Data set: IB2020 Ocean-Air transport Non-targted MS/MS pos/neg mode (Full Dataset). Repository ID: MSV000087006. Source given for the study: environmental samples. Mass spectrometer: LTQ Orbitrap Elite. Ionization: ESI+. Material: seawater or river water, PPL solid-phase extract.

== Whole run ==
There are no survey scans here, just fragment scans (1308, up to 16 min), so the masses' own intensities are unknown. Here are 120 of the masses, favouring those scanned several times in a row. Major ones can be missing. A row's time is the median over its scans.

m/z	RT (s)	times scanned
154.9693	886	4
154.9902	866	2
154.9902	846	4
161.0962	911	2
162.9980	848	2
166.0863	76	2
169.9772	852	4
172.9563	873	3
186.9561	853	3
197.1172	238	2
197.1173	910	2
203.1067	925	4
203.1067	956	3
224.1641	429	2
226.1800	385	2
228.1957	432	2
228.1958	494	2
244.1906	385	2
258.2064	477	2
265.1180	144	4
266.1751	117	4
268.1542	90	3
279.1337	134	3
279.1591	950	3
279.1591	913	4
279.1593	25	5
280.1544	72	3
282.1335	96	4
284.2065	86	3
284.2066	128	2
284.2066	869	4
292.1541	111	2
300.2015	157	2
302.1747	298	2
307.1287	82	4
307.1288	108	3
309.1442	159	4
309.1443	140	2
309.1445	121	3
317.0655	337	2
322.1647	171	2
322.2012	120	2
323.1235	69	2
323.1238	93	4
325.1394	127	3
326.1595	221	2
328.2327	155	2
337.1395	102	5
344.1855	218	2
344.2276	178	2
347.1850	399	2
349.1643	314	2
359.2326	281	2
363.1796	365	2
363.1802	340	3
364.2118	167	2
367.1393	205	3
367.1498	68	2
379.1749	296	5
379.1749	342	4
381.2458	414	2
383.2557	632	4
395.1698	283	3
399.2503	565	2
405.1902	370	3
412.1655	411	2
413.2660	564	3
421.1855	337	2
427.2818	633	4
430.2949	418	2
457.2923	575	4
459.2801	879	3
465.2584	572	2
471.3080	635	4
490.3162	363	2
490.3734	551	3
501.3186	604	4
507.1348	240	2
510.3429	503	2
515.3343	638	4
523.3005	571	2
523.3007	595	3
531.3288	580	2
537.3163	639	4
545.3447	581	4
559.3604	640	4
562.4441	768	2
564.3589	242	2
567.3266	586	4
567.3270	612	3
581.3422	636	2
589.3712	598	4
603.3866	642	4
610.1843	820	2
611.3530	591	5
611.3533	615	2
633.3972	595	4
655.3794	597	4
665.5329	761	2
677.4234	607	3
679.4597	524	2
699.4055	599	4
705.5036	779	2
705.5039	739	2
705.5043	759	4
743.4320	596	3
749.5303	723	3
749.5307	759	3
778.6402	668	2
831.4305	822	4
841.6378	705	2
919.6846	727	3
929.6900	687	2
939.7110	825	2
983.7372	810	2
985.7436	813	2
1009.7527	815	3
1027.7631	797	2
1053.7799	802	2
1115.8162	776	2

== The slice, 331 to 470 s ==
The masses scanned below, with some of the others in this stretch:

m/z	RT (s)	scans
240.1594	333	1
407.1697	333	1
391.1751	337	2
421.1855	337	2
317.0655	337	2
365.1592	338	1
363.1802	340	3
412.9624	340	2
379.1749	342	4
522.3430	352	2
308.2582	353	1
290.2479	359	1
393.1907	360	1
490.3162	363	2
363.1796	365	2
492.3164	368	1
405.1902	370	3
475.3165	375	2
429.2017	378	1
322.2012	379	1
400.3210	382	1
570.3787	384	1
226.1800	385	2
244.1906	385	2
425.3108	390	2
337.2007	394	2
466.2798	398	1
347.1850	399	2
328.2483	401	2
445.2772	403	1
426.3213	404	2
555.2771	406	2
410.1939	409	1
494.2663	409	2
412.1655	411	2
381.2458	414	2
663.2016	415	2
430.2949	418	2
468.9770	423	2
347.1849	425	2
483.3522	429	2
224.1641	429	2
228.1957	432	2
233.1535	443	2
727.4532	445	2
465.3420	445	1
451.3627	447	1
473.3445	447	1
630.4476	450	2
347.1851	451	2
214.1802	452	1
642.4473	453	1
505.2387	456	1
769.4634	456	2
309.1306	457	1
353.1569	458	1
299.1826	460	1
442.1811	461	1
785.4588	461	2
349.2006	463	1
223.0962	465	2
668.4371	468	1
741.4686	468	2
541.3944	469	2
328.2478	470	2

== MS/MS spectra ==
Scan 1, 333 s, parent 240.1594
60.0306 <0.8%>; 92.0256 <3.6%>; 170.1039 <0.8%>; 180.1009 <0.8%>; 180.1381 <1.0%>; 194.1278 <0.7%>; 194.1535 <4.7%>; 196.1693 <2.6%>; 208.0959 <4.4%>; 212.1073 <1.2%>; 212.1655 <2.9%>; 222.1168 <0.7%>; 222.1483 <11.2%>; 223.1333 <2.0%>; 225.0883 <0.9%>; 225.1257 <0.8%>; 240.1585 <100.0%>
The ion is C13H22NO3+. Estimated probability 0.99.
Fragment ions:
- 92.0256 C6H4O+•
- 180.1009 C10H14NO2+ (C3H8O lost)
- 180.1381 C11H18NO+ (C2H4O2 lost)
- 194.1535 C12H20NO+ (CH2O2 lost)
- 196.1693 C12H22NO+ (CO2 lost)
- 222.1483 C13H20NO2+ (H2O lost)
- 240.1585 C13H22NO3+ precursor
Candidates for C13H21NO3 [M+H]+, with the chance of each:
- isoetharine, CCC(NC(C)C)C(O)c1ccc(O)c(O)c1, p=0.13
- none of these, p=0.87

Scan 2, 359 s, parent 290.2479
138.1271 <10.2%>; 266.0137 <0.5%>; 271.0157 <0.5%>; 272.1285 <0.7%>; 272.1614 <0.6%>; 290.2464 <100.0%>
The ion is C19H32NO+. Estimated probability 0.96.
Fragment ions:
- 138.1271 C9H16N+
- 290.2464 C19H32NO+ precursor

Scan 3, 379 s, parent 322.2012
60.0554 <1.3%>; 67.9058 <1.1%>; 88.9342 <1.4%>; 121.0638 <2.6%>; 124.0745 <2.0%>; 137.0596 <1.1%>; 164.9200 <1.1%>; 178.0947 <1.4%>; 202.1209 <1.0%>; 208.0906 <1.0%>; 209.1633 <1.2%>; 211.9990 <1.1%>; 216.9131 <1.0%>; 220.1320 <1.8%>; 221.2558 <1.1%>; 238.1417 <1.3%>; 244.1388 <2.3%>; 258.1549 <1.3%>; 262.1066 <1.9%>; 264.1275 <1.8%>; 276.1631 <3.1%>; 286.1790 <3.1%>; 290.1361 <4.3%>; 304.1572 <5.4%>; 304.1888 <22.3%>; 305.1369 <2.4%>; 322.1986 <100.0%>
The ion is C18H28NO4+. This ion alone may not settle the call. Estimated probability 0.95.
Fragment ions:
- 121.0638 C8H9O+
- 124.0745 C7H10NO+
- 137.0596 C8H9O2+
- 202.1209 C13H16NO+
- 220.1320 C13H18NO2+
- 238.1417 C13H20NO3+ (C5H8O lost)
- 286.1790 C18H24NO2+ (2 H2O lost)
- 304.1888 C18H26NO3+ (H2O lost)
- 322.1986 C18H28NO4+ precursor

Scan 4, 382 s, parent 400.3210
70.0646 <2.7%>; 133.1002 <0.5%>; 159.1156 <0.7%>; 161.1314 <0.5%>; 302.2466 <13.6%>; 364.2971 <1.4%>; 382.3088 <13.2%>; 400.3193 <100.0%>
The ion is C26H42NO2+. Estimated probability 0.99.
Fragment ions:
- 70.0646 C4H8N+
- 159.1156 C12H15+
- 302.2466 C20H32NO+ (C6H10O lost)
- 364.2971 C26H38N+ (2 H2O lost)
- 382.3088 C26H40NO+ (H2O lost)
- 400.3193 C26H42NO2+ precursor

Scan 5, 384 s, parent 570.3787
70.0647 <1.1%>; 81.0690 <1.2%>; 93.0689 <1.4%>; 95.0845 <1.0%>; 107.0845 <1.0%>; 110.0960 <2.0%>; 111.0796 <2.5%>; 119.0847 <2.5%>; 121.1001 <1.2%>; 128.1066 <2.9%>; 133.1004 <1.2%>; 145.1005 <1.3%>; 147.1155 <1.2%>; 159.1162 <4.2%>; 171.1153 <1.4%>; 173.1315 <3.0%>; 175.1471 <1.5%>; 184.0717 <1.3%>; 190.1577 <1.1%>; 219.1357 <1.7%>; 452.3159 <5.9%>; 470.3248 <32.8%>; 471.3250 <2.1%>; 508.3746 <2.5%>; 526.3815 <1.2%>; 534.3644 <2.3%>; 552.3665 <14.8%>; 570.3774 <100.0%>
The ion is C34H52NO6+. Estimated probability 0.93.
Fragment ions:
- 93.0689 C7H9+
- 110.0960 C7H12N+
- 111.0796 C7H11O+
- 119.0847 C9H11+
- 128.1066 C7H14NO+
- 159.1162 C12H15+
- 171.1153 C13H15+
- 173.1315 C13H17+
- 175.1471 C13H19+
- 470.3248 C29H44NO4+
- 471.3250 C33H43O2+
- 508.3746 C33H50NO3+ (CH2O3 lost)
- 552.3665 C34H50NO5+ (H2O lost)
- 570.3774 C34H52NO6+ precursor

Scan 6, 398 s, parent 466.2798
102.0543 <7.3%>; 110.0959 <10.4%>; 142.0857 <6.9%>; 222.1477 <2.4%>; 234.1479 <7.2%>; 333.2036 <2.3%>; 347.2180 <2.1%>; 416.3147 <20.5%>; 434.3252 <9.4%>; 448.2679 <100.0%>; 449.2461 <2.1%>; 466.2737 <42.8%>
Tentative composition C25H40NO7+. Estimated probability 0.70.
Fragment ions:
- 102.0543 C4H8NO2+
- 110.0959 C7H12N+
- 142.0857 C7H12NO2+
- 234.1479 C14H20NO2+
- 448.2679 C25H38NO6+ (H2O lost)
- 466.2737 C25H40NO7+ precursor

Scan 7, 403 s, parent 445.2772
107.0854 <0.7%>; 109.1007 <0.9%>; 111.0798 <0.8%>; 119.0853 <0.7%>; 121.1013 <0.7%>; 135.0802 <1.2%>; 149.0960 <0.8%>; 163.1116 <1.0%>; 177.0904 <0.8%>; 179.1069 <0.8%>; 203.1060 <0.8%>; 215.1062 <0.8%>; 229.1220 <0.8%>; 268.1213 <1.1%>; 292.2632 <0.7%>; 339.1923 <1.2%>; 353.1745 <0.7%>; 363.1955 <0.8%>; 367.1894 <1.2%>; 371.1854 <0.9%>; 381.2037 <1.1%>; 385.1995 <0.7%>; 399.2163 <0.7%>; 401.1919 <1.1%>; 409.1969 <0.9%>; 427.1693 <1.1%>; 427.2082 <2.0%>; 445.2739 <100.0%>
The ion is C21H42NaO8+. This ion alone may not settle the call.

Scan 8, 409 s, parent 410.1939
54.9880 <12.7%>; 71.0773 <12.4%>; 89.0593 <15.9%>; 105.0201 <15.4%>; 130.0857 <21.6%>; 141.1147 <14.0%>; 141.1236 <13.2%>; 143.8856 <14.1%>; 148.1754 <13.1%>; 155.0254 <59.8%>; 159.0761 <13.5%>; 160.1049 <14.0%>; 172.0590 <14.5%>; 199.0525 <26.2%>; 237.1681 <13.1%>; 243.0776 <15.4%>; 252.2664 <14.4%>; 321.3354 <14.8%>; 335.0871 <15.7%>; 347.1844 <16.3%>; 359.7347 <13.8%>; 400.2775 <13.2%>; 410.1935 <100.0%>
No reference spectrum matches. No confident formula. By mass alone: 159.0761 C6H11N2O3+, 130.0857 C6H12NO2+, 89.0593 C4H9O2+. Often a marker: 89.0593 (polyethylene glycol unit); isomers are possible.

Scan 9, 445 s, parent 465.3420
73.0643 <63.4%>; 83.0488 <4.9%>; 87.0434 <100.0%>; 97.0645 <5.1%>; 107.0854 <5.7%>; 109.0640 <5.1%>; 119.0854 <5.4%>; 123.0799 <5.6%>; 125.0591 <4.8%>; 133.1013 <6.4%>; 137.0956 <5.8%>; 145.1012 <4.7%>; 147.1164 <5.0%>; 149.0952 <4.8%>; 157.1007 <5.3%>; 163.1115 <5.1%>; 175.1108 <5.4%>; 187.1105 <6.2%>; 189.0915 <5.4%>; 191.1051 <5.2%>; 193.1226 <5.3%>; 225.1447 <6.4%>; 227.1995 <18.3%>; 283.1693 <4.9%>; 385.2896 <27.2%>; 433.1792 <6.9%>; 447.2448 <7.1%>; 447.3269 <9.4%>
Tentative composition C24H49O8+. Estimated probability 0.57.
Fragment ions:
- 73.0643 C4H9O+
- 83.0488 C5H7O+
- 87.0434 C4H7O2+
- 97.0645 C6H9O+
- 107.0854 C8H11+
- 109.0640 C7H9O+
- 119.0854 C9H11+
- 123.0799 C8H11O+
- 125.0591 C7H9O2+
- 133.1013 C10H13+
- 137.0956 C9H13O+
- 145.1012 C11H13+
- 147.1164 C11H15+
- 149.0952 C10H13O+
- 157.1007 C12H13+
- 163.1115 C11H15O+
- 175.1108 C12H15O+
- 187.1105 C13H15O+
- 191.1051 C12H15O2+
- 227.1995 C14H27O2+
Candidates for C24H48O8 [M+H]+, with the chance of each:
- CCCCCCCCCCCC(=O)OCCOCCOCCOCCOCCOCCO, p=0.21
- CCCCCCCCCCOCCOCCOCCOCCOCCOCCC(=O)OC, p=0.06
- none of these, p=0.73

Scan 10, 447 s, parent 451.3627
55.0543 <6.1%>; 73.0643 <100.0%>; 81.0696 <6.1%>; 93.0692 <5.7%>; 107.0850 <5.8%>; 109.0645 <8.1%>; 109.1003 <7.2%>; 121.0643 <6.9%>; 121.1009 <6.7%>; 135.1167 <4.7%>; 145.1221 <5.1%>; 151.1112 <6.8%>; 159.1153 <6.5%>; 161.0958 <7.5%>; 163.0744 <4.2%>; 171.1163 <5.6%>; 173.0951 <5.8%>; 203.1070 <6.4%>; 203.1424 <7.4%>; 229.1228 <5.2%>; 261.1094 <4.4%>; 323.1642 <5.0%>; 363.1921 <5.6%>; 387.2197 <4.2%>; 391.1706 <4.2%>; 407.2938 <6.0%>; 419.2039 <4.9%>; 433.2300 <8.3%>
The ion is C24H51O7+. This scan alone may not settle the call. Estimated probability 0.96.
Fragment ions:
- 55.0543 C4H7+
- 73.0643 C4H9O+
- 81.0696 C6H9+
- 93.0692 C7H9+
- 107.0850 C8H11+
- 109.0645 C7H9O+
- 109.1003 C8H13+
- 121.0643 C8H9O+
- 121.1009 C9H13+
- 135.1167 C10H15+
- 145.1221 C8H17O2+
- 151.1112 C10H15O+
- 159.1153 C12H15+
- 161.0958 C11H13O+
- 163.0744 C10H11O2+
- 171.1163 C13H15+
- 173.0951 C12H13O+
- 203.1424 C14H19O+

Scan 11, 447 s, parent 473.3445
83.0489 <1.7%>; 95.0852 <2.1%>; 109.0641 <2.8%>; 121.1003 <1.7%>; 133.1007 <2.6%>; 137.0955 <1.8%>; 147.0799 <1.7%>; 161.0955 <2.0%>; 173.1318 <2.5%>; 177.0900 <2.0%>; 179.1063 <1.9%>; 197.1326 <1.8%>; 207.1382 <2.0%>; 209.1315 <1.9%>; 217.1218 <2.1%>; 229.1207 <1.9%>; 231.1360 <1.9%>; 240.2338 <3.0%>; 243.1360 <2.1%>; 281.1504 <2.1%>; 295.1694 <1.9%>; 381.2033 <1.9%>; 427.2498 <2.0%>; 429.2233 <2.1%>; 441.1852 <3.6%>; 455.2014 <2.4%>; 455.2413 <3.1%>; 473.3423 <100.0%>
Tentative composition C24H50NaO7+. This ion alone may not settle the call.

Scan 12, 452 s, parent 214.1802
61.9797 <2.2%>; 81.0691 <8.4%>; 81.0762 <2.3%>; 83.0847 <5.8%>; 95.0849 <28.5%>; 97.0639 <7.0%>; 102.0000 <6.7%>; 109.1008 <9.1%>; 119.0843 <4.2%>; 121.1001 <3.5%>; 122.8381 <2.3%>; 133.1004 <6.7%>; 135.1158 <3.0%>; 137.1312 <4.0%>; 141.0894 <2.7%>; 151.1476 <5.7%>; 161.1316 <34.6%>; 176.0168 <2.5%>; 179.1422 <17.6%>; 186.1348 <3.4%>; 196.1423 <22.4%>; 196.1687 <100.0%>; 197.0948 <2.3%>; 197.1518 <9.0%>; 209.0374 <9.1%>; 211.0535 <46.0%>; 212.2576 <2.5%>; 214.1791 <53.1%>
The ion is C12H24NO2+. Estimated probability 0.99.
Fragment ions:
- 81.0691 C6H9+
- 83.0847 C6H11+
- 95.0849 C7H11+
- 97.0639 C6H9O+
- 109.1008 C8H13+
- 119.0843 C9H11+
- 133.1004 C10H13+
- 137.1312 C10H17+ (C2H7NO2 lost)
- 151.1476 C11H19+ (CH5NO2 lost)
- 161.1316 C12H17+ (2 H2O + NH3 lost)
- 179.1422 C12H19O+ (H2O + NH3 lost)
- 196.1687 C12H22NO+ (H2O lost)
- 197.1518 C12H21O2+ (NH3 lost)
- 214.1791 C12H24NO2+ precursor
Candidates for C12H23NO2 [M+H]+, with the chance of each:
- 12-aminododec-5-enoic acid, NCCCCCCC=CCCCC(=O)O, p=0.36
- none of these, p=0.64

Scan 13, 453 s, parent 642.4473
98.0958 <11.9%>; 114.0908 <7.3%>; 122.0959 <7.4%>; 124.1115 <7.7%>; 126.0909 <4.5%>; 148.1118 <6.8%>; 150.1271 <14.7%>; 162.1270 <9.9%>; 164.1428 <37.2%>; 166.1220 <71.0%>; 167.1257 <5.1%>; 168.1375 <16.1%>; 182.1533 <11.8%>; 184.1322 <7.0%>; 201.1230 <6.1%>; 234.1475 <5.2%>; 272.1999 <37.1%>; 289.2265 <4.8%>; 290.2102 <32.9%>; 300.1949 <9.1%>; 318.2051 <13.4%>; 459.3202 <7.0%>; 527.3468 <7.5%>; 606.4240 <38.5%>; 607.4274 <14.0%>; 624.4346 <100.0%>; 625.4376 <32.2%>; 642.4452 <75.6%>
C37H60N3O6+; most likely C37H59N3O6 as [M+H]+. No structure assigned. Estimated probability 0.70.
Fragment ions:
- 98.0958 C6H12N+
- 114.0908 C6H12NO+
- 122.0959 C8H12N+
- 124.1115 C8H14N+
- 126.0909 C7H12NO+
- 148.1118 C10H14N+
- 150.1271 C10H16N+
- 162.1270 C11H16N+
- 164.1428 C11H18N+
- 166.1220 C10H16NO+
- 168.1375 C10H18NO+
- 182.1533 C11H20NO+
- 184.1322 C10H18NO2+
- 201.1230 C9H17N2O3+
- 234.1475 C14H20NO2+
- 272.1999 C18H26NO+
- 289.2265 C18H29N2O+
- 290.2102 C18H28NO2+
- 300.1949 C19H26NO2+
- 318.2051 C19H28NO3+
- 459.3202 C27H43N2O4+
- 527.3468 C31H47N2O5+
- 606.4240 C37H56N3O4+ (2 H2O lost)
- 624.4346 C37H58N3O5+ (H2O lost)
- 642.4452 C37H60N3O6+ precursor

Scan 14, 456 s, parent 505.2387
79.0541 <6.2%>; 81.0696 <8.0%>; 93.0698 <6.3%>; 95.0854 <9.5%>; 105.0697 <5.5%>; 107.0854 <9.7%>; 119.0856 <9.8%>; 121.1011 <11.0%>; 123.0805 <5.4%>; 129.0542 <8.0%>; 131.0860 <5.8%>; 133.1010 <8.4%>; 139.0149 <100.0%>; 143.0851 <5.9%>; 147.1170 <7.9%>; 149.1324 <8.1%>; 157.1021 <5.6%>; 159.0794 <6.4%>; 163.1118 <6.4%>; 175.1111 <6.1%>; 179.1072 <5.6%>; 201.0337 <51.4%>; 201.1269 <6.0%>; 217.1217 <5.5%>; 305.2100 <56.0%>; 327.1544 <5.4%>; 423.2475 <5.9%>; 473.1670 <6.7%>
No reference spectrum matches. No confident formula. By mass alone: 149.1324 C11H17+, 143.0851 C11H11+, 133.1010 C10H13+, 129.0542 C6H9O3+, 123.0805 C8H11O+, 121.1011 C9H13+, 119.0856 C9H11+, 107.0854 C8H11+, 105.0697 C8H9+, 95.0854 C7H11+, 93.0698 C7H9+, 81.0696 C6H9+, 79.0541 C6H7+.

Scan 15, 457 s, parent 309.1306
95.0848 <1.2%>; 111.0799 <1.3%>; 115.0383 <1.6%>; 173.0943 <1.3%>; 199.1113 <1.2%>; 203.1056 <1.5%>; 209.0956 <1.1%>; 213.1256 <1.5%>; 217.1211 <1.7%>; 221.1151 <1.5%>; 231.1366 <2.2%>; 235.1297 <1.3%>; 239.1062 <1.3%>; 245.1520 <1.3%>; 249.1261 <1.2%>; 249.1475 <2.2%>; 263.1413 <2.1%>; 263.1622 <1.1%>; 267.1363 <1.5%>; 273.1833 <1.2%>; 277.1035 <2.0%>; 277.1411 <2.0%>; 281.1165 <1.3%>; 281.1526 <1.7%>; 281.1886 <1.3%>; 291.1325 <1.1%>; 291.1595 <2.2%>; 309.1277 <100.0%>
Tentative composition C14H22NaO6+. This ion alone may not settle the call.

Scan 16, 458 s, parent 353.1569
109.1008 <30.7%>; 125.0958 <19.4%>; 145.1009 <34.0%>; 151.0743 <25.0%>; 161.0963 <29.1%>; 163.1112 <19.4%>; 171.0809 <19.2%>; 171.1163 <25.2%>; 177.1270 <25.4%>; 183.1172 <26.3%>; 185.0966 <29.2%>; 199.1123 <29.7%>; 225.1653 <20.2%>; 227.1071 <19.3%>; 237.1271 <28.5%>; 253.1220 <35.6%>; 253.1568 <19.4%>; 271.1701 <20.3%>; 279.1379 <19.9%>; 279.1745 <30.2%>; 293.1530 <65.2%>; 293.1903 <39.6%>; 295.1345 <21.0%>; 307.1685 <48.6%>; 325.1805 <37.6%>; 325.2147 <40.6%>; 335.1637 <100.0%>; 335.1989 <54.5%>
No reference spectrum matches. No confident formula. By mass alone: 171.1163 C13H15+, 163.1112 C11H15O+, 145.1009 C11H13+, 125.0958 C8H13O+, 109.1008 C8H13+.

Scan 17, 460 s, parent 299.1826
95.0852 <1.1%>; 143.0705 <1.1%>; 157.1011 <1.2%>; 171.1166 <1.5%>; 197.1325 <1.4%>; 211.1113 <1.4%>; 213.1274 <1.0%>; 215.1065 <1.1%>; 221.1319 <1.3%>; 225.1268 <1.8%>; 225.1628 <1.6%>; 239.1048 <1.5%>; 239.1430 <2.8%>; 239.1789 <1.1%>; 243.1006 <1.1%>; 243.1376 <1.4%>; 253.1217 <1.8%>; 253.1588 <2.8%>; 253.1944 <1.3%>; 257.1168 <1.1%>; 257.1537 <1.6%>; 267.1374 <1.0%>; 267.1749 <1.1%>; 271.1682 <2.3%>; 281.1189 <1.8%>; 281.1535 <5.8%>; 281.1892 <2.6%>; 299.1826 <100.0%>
Reads as calcium adduct ion (CaC14H31N2S+). Estimated probability 0.62.

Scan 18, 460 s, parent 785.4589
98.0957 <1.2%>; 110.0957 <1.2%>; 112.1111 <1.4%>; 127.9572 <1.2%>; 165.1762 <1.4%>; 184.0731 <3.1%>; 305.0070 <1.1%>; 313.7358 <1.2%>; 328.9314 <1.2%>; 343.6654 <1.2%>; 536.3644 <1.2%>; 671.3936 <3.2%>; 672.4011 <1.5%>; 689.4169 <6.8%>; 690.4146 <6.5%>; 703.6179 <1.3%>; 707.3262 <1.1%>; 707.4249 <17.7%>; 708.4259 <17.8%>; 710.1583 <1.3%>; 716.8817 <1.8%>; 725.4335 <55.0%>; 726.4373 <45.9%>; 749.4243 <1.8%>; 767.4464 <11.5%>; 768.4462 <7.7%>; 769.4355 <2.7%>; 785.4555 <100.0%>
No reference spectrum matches. No confident formula. Neutral losses: H2O to 767.4464, C2H4O2 to 725.4335.

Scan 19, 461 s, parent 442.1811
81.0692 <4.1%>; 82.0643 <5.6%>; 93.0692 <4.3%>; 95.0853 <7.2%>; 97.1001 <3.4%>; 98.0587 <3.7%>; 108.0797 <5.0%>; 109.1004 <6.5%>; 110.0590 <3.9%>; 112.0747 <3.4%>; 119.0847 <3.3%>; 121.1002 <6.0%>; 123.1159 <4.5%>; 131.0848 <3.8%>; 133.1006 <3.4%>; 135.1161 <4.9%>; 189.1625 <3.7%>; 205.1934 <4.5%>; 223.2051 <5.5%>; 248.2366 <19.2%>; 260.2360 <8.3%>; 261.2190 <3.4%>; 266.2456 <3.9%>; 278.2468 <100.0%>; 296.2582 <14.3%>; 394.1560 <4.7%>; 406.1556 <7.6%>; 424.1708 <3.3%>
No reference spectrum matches. Formula candidates: C21H33NO5PS+ 0.13. By mass alone: 121.1002 C9H13+, 109.1004 C8H13+, 108.0797 C7H10N+, 95.0853 C7H11+, 82.0643 C5H8N+.

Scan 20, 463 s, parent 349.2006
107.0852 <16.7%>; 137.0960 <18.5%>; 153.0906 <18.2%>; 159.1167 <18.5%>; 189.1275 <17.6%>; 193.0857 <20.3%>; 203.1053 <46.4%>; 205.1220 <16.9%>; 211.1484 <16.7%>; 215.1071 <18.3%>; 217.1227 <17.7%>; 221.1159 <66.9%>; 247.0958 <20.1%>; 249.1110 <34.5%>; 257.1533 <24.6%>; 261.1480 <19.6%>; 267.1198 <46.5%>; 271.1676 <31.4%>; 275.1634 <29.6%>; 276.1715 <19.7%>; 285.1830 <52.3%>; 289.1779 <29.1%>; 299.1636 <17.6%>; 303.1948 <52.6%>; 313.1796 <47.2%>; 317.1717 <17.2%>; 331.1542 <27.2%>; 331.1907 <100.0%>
C20H29O5+; most likely C20H28O5 as [M+H]+. No structure assigned. Estimated probability 0.84.
Fragment ions:
- 107.0852 C8H11+
- 137.0960 C9H13O+
- 153.0906 C9H13O2+
- 159.1167 C12H15+
- 193.0857 C11H13O3+
- 203.1053 C13H15O2+
- 205.1220 C13H17O2+
- 221.1159 C13H17O3+
- 247.0958 C14H15O4+
- 249.1110 C14H17O4+
- 257.1533 C17H21O2+ (C3H8O3 lost)
- 261.1480 C16H21O3+ (C4H8O2 lost)
- 271.1676 C18H23O2+ (C2H6O3 lost)
- 275.1634 C17H23O3+ (C3H6O2 lost)
- 276.1715 C17H24O3+•
- 285.1830 C19H25O2+ (CH2O2 + H2O lost)
- 289.1779 C18H25O3+ (C2H4O2 lost)
- 299.1636 C19H23O3+
- 303.1948 C19H27O3+ (CH2O2 lost)
- 313.1796 C20H25O3+ (2 H2O lost)

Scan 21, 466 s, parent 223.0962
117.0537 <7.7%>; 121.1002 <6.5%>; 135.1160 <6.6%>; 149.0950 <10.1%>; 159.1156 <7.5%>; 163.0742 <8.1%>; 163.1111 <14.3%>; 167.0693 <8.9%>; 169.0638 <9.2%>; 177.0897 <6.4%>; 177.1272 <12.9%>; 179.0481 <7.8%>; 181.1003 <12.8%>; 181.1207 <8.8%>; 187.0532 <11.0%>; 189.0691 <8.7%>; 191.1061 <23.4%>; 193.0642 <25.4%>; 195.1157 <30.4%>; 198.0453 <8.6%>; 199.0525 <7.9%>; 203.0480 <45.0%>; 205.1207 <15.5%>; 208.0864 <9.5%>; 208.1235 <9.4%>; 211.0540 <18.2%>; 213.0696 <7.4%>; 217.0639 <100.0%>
The ion is C12H15O4+. This scan alone may not settle the call.

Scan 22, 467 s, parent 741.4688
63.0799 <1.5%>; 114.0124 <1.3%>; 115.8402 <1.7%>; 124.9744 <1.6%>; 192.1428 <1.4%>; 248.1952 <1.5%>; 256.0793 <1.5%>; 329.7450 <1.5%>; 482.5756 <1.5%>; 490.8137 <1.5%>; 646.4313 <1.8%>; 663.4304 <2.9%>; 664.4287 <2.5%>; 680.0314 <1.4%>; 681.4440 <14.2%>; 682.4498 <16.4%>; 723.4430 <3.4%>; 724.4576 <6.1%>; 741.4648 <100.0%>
Tentative composition C45H66NaO7+. This scan alone may not settle the call.

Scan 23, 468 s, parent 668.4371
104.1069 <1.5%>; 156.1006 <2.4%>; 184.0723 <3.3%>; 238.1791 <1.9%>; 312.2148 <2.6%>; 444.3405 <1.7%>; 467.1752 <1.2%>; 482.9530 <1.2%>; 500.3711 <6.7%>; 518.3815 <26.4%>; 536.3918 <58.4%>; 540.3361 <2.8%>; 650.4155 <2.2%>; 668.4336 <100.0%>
Tentative composition C36H62NO10+. This scan alone may not settle the call. Estimated probability 0.54.
Fragment ions:
- 156.1006 C8H14NO2+
- 312.2148 C17H30NO4+
- 500.3711 C31H50NO4+
- 518.3815 C31H52NO5+
- 536.3918 C31H54NO6+
- 668.4336 C36H62NO10+ precursor

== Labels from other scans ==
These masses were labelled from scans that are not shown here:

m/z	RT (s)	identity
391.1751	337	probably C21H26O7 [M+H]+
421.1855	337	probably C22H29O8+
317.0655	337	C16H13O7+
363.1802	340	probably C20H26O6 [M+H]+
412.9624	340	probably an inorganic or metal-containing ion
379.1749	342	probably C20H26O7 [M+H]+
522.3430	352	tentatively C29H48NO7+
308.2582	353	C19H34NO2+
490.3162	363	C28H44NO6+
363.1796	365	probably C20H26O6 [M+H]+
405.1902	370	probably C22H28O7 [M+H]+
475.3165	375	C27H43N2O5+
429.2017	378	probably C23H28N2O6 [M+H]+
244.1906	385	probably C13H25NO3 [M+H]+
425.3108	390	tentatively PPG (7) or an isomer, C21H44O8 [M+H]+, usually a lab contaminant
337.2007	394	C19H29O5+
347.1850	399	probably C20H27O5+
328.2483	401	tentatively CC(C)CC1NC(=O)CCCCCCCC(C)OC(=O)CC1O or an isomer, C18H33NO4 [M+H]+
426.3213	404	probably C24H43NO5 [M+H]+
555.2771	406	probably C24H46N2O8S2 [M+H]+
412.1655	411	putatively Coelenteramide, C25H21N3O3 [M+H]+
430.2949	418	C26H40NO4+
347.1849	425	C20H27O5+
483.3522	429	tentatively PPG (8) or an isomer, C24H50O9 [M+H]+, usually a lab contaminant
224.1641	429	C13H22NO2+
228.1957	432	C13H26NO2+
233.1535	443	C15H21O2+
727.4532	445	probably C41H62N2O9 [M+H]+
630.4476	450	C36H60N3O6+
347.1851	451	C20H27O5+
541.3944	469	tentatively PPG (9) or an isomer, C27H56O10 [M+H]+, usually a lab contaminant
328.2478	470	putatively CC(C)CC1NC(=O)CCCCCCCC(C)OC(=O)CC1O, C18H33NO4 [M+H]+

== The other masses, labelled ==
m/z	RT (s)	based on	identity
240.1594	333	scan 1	C13H22NO3+
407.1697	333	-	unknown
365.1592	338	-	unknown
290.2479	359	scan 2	C19H32NO+
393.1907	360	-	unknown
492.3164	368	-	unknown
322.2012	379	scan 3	probably C18H28NO4+
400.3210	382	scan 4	C26H42NO2+
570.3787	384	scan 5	C34H52NO6+
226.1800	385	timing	probably [M+H-H2O]+ of the molecule that gives 244.1906 (C13H25NO3)
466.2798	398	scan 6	tentatively C25H40NO7+
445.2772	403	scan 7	probably C21H42NaO8+
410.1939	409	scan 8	unknown
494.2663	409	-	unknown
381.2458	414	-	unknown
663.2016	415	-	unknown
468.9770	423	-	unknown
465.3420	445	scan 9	tentatively C24H49O8+
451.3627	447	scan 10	probably C24H51O7+
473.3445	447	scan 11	tentatively C24H50NaO7+
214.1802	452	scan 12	C12H24NO2+
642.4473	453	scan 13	probably C37H59N3O6 [M+H]+
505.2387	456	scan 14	unknown
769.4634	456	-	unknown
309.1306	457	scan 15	tentatively C14H22NaO6+
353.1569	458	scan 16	unknown
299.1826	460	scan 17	probably a calcium adduct ion
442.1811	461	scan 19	unknown
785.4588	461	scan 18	unknown
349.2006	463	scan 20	probably C20H28O5 [M+H]+
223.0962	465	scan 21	probably C12H15O4+
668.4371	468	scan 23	tentatively C36H62NO10+
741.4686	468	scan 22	tentatively C45H66NaO7+

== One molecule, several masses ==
- At 385 s, 2 masses probably come from one molecule, C13H25NO3: 244.1906 [M+H]+ and 226.1800 [M+H-H2O]+.